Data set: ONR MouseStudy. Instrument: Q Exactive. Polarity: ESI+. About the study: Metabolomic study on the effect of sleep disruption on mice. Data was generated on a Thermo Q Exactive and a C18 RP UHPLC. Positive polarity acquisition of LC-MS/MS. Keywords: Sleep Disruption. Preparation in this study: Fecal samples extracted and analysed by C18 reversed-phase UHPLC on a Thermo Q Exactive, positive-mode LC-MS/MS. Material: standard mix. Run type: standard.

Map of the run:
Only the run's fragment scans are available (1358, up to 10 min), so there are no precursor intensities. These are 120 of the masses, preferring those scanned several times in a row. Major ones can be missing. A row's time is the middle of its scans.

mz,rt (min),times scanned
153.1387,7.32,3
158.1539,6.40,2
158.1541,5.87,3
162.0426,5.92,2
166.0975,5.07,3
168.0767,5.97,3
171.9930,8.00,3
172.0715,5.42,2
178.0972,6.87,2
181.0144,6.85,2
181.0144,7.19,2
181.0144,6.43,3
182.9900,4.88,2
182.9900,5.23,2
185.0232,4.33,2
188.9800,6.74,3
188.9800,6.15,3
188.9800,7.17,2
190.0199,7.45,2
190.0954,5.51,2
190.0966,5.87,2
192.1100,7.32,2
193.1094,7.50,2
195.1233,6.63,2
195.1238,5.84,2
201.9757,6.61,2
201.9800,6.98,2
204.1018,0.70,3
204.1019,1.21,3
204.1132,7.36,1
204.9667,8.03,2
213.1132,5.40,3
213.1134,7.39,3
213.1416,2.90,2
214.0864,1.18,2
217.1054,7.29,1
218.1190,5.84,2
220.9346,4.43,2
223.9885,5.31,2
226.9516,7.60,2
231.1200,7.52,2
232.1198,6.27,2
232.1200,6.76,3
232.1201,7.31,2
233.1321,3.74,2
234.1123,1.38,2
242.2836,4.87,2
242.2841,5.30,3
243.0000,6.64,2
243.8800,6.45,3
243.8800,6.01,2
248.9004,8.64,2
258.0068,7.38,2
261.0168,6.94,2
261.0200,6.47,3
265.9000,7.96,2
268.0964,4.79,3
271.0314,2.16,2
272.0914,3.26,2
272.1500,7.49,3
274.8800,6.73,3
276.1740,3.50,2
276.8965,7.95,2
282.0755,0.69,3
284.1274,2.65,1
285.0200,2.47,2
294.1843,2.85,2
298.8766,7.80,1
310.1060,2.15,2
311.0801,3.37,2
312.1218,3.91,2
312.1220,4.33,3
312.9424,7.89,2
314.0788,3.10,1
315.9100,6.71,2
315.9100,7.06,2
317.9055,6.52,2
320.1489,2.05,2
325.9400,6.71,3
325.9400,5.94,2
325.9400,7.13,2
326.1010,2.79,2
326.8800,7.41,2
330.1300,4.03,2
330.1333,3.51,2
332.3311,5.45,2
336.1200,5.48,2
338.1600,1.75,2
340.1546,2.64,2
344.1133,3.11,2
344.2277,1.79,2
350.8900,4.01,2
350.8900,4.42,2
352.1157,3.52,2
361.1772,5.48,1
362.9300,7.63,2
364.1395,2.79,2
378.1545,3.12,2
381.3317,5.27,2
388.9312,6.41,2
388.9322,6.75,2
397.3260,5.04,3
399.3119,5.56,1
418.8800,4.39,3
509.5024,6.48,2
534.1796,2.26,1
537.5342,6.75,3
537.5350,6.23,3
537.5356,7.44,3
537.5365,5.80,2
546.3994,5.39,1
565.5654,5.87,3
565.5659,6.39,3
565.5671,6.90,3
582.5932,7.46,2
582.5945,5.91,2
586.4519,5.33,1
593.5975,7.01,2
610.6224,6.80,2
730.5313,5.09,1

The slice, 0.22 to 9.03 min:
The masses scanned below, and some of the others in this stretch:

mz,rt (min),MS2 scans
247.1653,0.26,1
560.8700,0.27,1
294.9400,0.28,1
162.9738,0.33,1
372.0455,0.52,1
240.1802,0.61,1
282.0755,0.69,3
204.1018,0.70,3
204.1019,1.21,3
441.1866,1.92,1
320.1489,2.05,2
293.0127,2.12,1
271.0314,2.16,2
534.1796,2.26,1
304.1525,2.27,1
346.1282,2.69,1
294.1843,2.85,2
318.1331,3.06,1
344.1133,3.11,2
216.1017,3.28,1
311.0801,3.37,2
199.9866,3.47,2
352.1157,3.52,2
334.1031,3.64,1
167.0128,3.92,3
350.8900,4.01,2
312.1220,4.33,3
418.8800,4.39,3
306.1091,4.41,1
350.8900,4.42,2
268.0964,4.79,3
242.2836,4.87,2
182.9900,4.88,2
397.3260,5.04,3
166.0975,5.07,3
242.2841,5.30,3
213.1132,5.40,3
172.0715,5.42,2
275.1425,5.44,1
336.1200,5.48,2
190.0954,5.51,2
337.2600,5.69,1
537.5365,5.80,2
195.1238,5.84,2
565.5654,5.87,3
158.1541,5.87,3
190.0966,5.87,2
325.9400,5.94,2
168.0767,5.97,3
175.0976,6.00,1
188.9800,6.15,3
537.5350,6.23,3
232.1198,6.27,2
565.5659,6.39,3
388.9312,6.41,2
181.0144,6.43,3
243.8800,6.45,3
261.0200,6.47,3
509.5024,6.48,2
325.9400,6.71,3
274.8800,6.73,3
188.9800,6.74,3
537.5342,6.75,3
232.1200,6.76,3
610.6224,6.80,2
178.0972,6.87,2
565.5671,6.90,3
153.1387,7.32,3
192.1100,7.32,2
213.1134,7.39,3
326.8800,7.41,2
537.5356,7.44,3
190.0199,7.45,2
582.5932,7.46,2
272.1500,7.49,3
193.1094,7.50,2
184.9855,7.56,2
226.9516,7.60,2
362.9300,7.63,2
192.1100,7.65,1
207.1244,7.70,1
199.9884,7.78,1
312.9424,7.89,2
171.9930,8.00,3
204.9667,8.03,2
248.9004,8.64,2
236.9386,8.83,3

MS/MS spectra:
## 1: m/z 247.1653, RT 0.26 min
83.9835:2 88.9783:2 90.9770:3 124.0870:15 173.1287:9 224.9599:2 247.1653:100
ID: Best ion formula, uncertain: C11H23N2O4+. This ion alone may not settle the call.
Assigned peaks:
  173.1287 C8H17N2O2+ (C3H6O2 lost)
  247.1653 C11H23N2O4+ (precursor)

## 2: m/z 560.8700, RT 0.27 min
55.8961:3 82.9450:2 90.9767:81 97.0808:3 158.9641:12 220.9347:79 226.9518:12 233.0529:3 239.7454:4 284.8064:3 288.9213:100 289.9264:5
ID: Reads as inorganic or metal-containing ion.

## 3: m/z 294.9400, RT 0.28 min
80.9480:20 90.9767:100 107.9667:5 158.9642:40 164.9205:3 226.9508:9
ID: Reads as salt cluster ion.

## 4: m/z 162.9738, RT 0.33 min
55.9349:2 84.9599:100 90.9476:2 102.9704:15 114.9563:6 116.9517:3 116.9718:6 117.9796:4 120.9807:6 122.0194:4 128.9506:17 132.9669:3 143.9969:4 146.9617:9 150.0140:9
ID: Reads as inorganic or metal-containing ion.

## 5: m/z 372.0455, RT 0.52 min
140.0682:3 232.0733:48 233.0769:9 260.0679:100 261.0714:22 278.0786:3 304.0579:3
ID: Candidate ion formulas, none certain: C10H19N3O6PS2+ 0.09. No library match.

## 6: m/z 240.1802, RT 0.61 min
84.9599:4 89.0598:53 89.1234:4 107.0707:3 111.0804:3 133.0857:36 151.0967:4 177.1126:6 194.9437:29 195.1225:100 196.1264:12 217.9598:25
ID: C10H26NO5+; most likely C10H22O5 as [M+NH4]+. No structure assigned. Likely class: Organooxygen compounds.
Assigned peaks:
  89.0598 C4H9O2+
  177.1126 C8H17O4+
  195.1225 C8H19O5+ (C2H7N lost)
Structure candidates for C10H22O5 [M+NH4]+, most likely first:
  48% 3,6,9,12-Tetraoxatetradecan-1-ol, CCOCCOCCOCCOCCO
  52% none of these

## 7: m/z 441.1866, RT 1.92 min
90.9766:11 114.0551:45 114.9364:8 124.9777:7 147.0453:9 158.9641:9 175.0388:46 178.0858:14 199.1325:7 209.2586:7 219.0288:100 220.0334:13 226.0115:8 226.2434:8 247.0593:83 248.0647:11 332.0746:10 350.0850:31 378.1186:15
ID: By mass alone: 114.0551 C5H8NO2+. Formula: undetermined. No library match.

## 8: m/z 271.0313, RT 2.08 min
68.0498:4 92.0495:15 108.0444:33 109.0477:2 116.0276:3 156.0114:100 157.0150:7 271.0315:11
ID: sulfamethizole, C9H10N4O2S2, [M+H]+, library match (level 2). SMILES Cc1nnc(NS(=O)(=O)c2ccc(N)cc2)s1. Compound class: Benzenoids > Benzene and substituted derivatives.
Assigned peaks:
  92.0495 C6H6N+ (piece *c1ccc(N)cc1)
  108.0444 C6H6NO+ (C3H5N3OS2 lost)
  116.0276 C3H6N3S+ (C6H5NO2S lost)
  156.0114 C6H6NO2S+ (piece *S(=O)(=O)c1ccc(N)cc1)
  271.0315 C9H11N4O2S2+ (precursor)

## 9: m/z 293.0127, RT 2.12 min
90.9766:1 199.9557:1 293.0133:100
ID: Elutes with scan 8, and the two masses fit one molecule, C9H10N4O2S2, as [M+H]+ there and [M+Na]+ here. So this ion is probably C9H10N4NaO2S2+.

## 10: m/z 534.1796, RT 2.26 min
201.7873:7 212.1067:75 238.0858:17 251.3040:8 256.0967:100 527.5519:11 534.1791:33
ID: Candidate ion formulas, none certain: C20H33NNaO14+ 0.15; C26H32NO9S+ 0.12. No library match.

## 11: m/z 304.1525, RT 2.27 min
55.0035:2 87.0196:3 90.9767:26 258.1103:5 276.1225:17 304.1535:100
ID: Mass differences fit C2H4 to 276.1225, C2H6O to 258.1103. Formula: undetermined. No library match.

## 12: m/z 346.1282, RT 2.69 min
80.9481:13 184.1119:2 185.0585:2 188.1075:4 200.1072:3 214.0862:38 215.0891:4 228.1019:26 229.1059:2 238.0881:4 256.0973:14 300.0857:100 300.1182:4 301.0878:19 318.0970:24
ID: Mass differences fit C2H4 to 318.0970, C2H6O to 300.0857, C5H8O4 to 214.0862. Candidate ion formulas, none certain: C18H20NO6+ 0.75. If right, neutral C18H19NO6, [M+H]+. Assuming C18H20NO6+: assigned product ions: 318.0970 C16H16NO6+, 300.0857 C16H14NO5+, 256.0973 C15H14NO3+, 228.1019 C14H14NO2+, 214.0862 C13H12NO2+, 188.1075 C12H14NO+. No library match.

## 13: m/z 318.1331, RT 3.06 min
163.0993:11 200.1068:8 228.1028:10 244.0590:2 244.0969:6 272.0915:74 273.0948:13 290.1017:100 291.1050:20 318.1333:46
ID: C17H20NO5+; most likely C17H19NO5 as [M+H]+. No structure assigned.
Assigned peaks:
  200.1068 C13H14NO+ (C4H6O4 lost)
  228.1028 C14H14NO2+ (C3H6O3 lost)
  244.0969 C14H14NO3+ (C3H6O2 lost)
  272.0915 C15H14NO4+ (C2H6O lost)
  290.1017 C15H16NO5+ (C2H4 lost)
  318.1333 C17H20NO5+ (precursor)

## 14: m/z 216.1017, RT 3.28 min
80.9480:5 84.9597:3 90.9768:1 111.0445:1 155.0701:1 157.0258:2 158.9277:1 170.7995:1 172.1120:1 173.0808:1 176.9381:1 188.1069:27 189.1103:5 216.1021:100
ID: Best ion formula, uncertain: C13H14NO2+.
Assigned peaks:
  172.1120 C12H14N+ (CO2 lost)
  188.1069 C12H14NO+ (CO lost)
  216.1021 C13H14NO2+ (precursor)

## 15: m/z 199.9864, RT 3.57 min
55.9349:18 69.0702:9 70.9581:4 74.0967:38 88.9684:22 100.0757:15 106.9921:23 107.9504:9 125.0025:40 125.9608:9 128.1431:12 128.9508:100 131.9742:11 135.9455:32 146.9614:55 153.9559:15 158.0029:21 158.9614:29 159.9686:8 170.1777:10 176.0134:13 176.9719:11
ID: Reads as inorganic or metal-containing ion.

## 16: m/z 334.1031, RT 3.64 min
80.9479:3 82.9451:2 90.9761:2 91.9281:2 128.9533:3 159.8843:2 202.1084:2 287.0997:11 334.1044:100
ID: Composition C18H17NNaO4+; not identified further. This ion alone may not settle the call.

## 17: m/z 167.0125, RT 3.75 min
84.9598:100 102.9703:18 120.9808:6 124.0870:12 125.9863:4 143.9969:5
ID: Probably not a sample metabolite as such: calcium adduct ion, CaC5H7N2O2+.

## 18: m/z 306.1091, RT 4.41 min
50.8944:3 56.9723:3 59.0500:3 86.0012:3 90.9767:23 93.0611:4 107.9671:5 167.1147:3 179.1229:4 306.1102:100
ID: Candidate ion formulas, none certain: C15H17FN3OS+ 0.88. If right, neutral C15H16FN3OS, [M+H]+. Assuming C15H17FN3OS+: fragments: 179.1229 C12H16F+, 59.0500 C3H7O+. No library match.

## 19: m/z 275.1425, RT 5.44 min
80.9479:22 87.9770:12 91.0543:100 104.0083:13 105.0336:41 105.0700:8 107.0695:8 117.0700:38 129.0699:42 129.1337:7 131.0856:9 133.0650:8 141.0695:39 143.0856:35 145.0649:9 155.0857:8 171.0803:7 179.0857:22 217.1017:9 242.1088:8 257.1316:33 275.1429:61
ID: C20H19O+; most likely C20H18O as [M+H]+. No structure assigned.
Assigned peaks:
  91.0543 C7H7+ (C13H12O lost)
  105.0336 C7H5O+ (C13H14 lost)
  105.0700 C8H9+ (C12H10O lost)
  117.0700 C9H9+ (C11H10O lost)
  129.0699 C10H9+ (C10H10O lost)
  131.0856 C10H11+ (C10H8O lost)
  133.0650 C9H9O+ (C11H10 lost)
  141.0695 C11H9+ (C9H10O lost)
  143.0856 C11H11+ (C9H8O lost)
  145.0649 C10H9O+ (C10H10 lost)
  155.0857 C12H11+ (C8H8O lost)
  171.0803 C12H11O+ (C8H8 lost)
  179.0857 C14H11+ (C6H8O lost)
  217.1017 C17H13+ (C3H6O lost)
  257.1316 C20H17+ (H2O lost)
  275.1429 C20H19O+ (precursor)

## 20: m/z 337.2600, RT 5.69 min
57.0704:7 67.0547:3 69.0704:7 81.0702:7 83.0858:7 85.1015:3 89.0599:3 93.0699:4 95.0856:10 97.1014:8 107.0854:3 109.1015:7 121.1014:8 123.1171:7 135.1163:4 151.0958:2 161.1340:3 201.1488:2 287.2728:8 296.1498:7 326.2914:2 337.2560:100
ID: By mass alone: 123.1171 C9H15+, 121.1014 C9H13+, 109.1015 C8H13+, 107.0854 C8H11+, 97.1014 C7H13+, 95.0856 C7H11+, 93.0699 C7H9+, 89.0599 C4H9O2+, 85.1015 C6H13+, 83.0858 C6H11+, 81.0702 C6H9+, 69.0704 C5H9+, 67.0547 C5H7+, 57.0704 C4H9+. Formula: undetermined. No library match.

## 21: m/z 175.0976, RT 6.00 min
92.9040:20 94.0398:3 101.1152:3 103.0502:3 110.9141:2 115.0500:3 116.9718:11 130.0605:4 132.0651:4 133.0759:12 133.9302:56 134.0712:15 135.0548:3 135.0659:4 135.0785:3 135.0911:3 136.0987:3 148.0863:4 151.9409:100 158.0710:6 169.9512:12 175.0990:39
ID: Best ion formula, uncertain: C9H11N4+. The call may need more than this one scan. Much of the strong signal is not assigned to this ion.

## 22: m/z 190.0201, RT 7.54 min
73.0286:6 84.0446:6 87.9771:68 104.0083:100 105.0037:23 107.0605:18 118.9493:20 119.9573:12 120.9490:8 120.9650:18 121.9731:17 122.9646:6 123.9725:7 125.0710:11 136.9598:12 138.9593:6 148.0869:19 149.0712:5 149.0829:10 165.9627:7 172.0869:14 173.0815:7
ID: Formula: undetermined. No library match.

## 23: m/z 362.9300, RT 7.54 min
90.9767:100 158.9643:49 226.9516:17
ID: Reads as salt cluster ion.

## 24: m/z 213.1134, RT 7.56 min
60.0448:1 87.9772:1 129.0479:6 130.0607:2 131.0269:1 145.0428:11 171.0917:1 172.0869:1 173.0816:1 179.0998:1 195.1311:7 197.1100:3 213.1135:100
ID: Best ion formula, uncertain: C12H13N4+. This ion alone may not settle the call.

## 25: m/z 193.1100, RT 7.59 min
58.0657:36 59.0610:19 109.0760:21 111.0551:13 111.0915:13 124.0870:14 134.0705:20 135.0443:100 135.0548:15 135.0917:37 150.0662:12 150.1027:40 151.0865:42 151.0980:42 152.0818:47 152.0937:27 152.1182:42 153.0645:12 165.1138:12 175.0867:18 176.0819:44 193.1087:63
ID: Best ion formula, uncertain: C9H13N4O+. This ion alone may not settle the call.
Assigned peaks:
  58.0657 C3H8N+ (C6H5N3O lost)
  59.0610 C2H7N2+ (C7H6N2O lost)
  109.0760 C6H9N2+ (C3H4N2O lost)
  111.0551 C5H7N2O+ (C4H6N2 lost)
  111.0915 C6H11N2+ (C3H2N2O lost)
  124.0870 C6H10N3+ (C3H3NO lost)
  134.0705 C7H8N3+ (C2H5NO lost)
  135.0548 C7H7N2O+ (C2H6N2 lost)
  135.0917 C8H11N2+ (CH2N2O lost)
  150.0662 C7H8N3O+ (C2H5N lost)
  150.1027 C8H12N3+ (HNCO lost)
  151.0865 C8H11N2O+ (CH2N2 lost)
  151.0980 C7H11N4+ (C2H2O lost)
  152.0818 C7H10N3O+ (C2H3N lost)
  165.1138 C8H13N4+ (CO lost)
  176.0819 C9H10N3O+ (NH3 lost)
  193.1087 C9H13N4O+ (precursor)

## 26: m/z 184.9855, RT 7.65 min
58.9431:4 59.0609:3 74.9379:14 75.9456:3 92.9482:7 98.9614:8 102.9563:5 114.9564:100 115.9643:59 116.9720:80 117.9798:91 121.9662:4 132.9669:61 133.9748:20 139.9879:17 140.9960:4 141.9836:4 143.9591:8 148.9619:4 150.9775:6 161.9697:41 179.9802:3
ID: Reads as inorganic or metal-containing ion.

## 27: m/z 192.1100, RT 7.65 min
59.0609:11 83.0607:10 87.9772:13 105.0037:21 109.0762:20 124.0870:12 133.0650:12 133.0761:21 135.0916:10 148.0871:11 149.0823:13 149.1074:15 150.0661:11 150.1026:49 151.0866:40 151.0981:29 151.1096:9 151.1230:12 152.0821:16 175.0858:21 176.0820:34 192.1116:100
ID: By mass alone: 109.0762 C6H9N2+, 83.0607 C4H7N2+, 59.0609 C2H7N2+. Formula: undetermined. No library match.

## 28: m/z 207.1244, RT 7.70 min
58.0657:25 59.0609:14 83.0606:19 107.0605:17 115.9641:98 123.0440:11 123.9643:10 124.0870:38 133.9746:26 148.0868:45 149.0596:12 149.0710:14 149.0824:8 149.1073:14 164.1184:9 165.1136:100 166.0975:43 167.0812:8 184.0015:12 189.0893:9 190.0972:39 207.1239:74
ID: Best ion formula, uncertain: C10H15N4O+.
Assigned peaks:
  58.0657 C3H8N+ (C7H7N3O lost)
  59.0609 C2H7N2+ (C8H8N2O lost)
  83.0606 C4H7N2+ (C6H8N2O lost)
  107.0605 C6H7N2+ (C4H8N2O lost)
  124.0870 C6H10N3+ (C4H5NO lost)
  148.0868 C8H10N3+ (C2H5NO lost)
  149.0710 C8H9N2O+ (C2H6N2 lost)
  149.0824 C7H9N4+ (C3H6O lost)
  149.1073 C9H13N2+ (CH2N2O lost)
  164.1184 C9H14N3+ (HNCO lost)
  165.1136 C8H13N4+ (C2H2O lost)
  166.0975 C8H12N3O+ (C2H3N lost)
  190.0972 C10H12N3O+ (NH3 lost)
  207.1239 C10H15N4O+ (precursor)

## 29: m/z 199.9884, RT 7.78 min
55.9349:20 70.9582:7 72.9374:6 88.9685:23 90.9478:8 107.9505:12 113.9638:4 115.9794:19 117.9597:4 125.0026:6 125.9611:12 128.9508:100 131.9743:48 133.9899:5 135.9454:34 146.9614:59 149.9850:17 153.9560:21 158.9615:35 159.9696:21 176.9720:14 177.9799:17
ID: Reads as inorganic or metal-containing ion.

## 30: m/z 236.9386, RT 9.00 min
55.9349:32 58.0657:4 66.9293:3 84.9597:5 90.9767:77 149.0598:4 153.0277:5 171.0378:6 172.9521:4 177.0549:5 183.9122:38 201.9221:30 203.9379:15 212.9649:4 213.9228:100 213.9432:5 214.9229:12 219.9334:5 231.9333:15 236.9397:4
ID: Reads as inorganic or metal-containing ion.

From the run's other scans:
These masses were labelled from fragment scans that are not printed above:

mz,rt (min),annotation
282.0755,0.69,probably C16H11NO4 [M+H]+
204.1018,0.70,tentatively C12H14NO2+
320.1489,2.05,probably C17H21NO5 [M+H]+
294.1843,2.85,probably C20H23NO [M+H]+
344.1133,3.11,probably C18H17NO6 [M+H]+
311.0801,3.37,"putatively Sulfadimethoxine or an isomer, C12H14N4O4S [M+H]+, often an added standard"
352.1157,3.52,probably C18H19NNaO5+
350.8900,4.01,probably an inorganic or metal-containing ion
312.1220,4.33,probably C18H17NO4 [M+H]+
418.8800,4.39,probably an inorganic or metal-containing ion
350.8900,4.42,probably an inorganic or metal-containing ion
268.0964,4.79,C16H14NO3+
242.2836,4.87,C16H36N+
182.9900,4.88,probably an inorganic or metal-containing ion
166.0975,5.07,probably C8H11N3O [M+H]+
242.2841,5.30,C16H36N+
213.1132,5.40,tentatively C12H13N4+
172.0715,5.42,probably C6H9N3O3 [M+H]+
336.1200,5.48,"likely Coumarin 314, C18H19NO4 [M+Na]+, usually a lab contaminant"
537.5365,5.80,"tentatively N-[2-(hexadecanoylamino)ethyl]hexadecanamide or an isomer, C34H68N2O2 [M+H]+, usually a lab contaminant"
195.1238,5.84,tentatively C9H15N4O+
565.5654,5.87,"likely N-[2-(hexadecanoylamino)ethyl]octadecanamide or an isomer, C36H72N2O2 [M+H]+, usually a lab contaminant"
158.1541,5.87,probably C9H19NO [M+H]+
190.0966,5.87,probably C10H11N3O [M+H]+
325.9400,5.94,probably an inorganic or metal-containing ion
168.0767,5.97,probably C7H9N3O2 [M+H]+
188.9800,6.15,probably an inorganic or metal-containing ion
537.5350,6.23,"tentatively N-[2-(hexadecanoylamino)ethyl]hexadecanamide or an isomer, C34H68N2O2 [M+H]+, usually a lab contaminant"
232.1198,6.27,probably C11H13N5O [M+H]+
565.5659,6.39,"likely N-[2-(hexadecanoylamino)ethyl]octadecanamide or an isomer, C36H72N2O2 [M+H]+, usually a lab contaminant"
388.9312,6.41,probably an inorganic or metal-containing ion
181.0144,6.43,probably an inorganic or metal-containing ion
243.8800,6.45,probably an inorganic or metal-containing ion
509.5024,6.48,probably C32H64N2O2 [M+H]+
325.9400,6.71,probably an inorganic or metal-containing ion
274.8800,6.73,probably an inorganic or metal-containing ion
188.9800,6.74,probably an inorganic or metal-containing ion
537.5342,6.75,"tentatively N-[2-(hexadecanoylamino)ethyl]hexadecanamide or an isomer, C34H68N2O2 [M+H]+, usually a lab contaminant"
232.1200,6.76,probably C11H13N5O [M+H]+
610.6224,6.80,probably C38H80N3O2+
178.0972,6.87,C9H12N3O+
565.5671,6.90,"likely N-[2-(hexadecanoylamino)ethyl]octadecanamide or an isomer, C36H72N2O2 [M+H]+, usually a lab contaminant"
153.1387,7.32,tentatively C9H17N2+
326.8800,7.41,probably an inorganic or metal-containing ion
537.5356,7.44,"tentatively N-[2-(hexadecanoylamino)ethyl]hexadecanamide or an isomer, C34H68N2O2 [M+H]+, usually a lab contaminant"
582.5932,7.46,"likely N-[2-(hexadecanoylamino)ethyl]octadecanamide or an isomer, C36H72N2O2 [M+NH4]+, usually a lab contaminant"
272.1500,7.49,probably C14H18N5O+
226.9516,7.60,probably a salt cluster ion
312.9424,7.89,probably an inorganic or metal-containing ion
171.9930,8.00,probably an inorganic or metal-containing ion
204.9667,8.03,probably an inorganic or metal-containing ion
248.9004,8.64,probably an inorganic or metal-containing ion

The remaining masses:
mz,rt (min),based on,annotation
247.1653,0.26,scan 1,tentatively C11H23N2O4+
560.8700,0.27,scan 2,probably an inorganic or metal-containing ion
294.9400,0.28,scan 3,probably a salt cluster ion
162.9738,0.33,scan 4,probably an inorganic or metal-containing ion
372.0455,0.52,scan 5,no label
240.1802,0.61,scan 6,probably C10H22O5 [M+NH4]+
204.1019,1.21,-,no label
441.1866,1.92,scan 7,no label
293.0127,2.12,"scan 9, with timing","probably [M+Na]+ of the molecule that gives 271.0314 (putatively sulfamethizole), often an added standard"
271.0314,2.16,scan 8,"putatively sulfamethizole, C9H10N4O2S2 [M+H]+, often an added standard"
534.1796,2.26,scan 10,no label
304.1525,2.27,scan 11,no label
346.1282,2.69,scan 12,no label
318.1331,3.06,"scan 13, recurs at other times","probably C17H19NO5 [M+H]+ (perhaps background, or a peak's tail)"
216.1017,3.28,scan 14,tentatively C13H14NO2+
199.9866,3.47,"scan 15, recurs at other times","probably an inorganic or metal-containing ion (perhaps background, or a peak's tail)"
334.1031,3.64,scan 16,probably C18H17NNaO4+
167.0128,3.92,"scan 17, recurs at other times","probably a calcium adduct ion (perhaps background, or a peak's tail)"
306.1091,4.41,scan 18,no label
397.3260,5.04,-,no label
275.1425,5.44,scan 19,probably C20H18O [M+H]+
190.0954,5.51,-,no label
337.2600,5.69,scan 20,no label
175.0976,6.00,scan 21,tentatively C9H11N4+ (the spectrum may be mixed)
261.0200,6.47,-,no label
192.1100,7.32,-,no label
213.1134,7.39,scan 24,tentatively C12H13N4+
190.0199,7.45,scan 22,no label
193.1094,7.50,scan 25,tentatively C9H13N4O+
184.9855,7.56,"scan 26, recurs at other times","probably an inorganic or metal-containing ion (perhaps background, or a peak's tail)"
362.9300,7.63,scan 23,probably a salt cluster ion
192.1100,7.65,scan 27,no label
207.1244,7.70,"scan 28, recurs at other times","tentatively C10H15N4O+ (perhaps background, or a peak's tail)"
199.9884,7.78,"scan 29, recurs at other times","probably an inorganic or metal-containing ion (perhaps background, or a peak's tail)"
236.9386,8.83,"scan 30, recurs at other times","probably an inorganic or metal-containing ion (perhaps background, or a peak's tail)"

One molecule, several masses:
- At 2.16 min, 2 masses probably come from one molecule, putatively sulfamethizole (C9H10N4O2S2), often an added standard: 271.0314 [M+H]+ and 293.0127 [M+Na]+.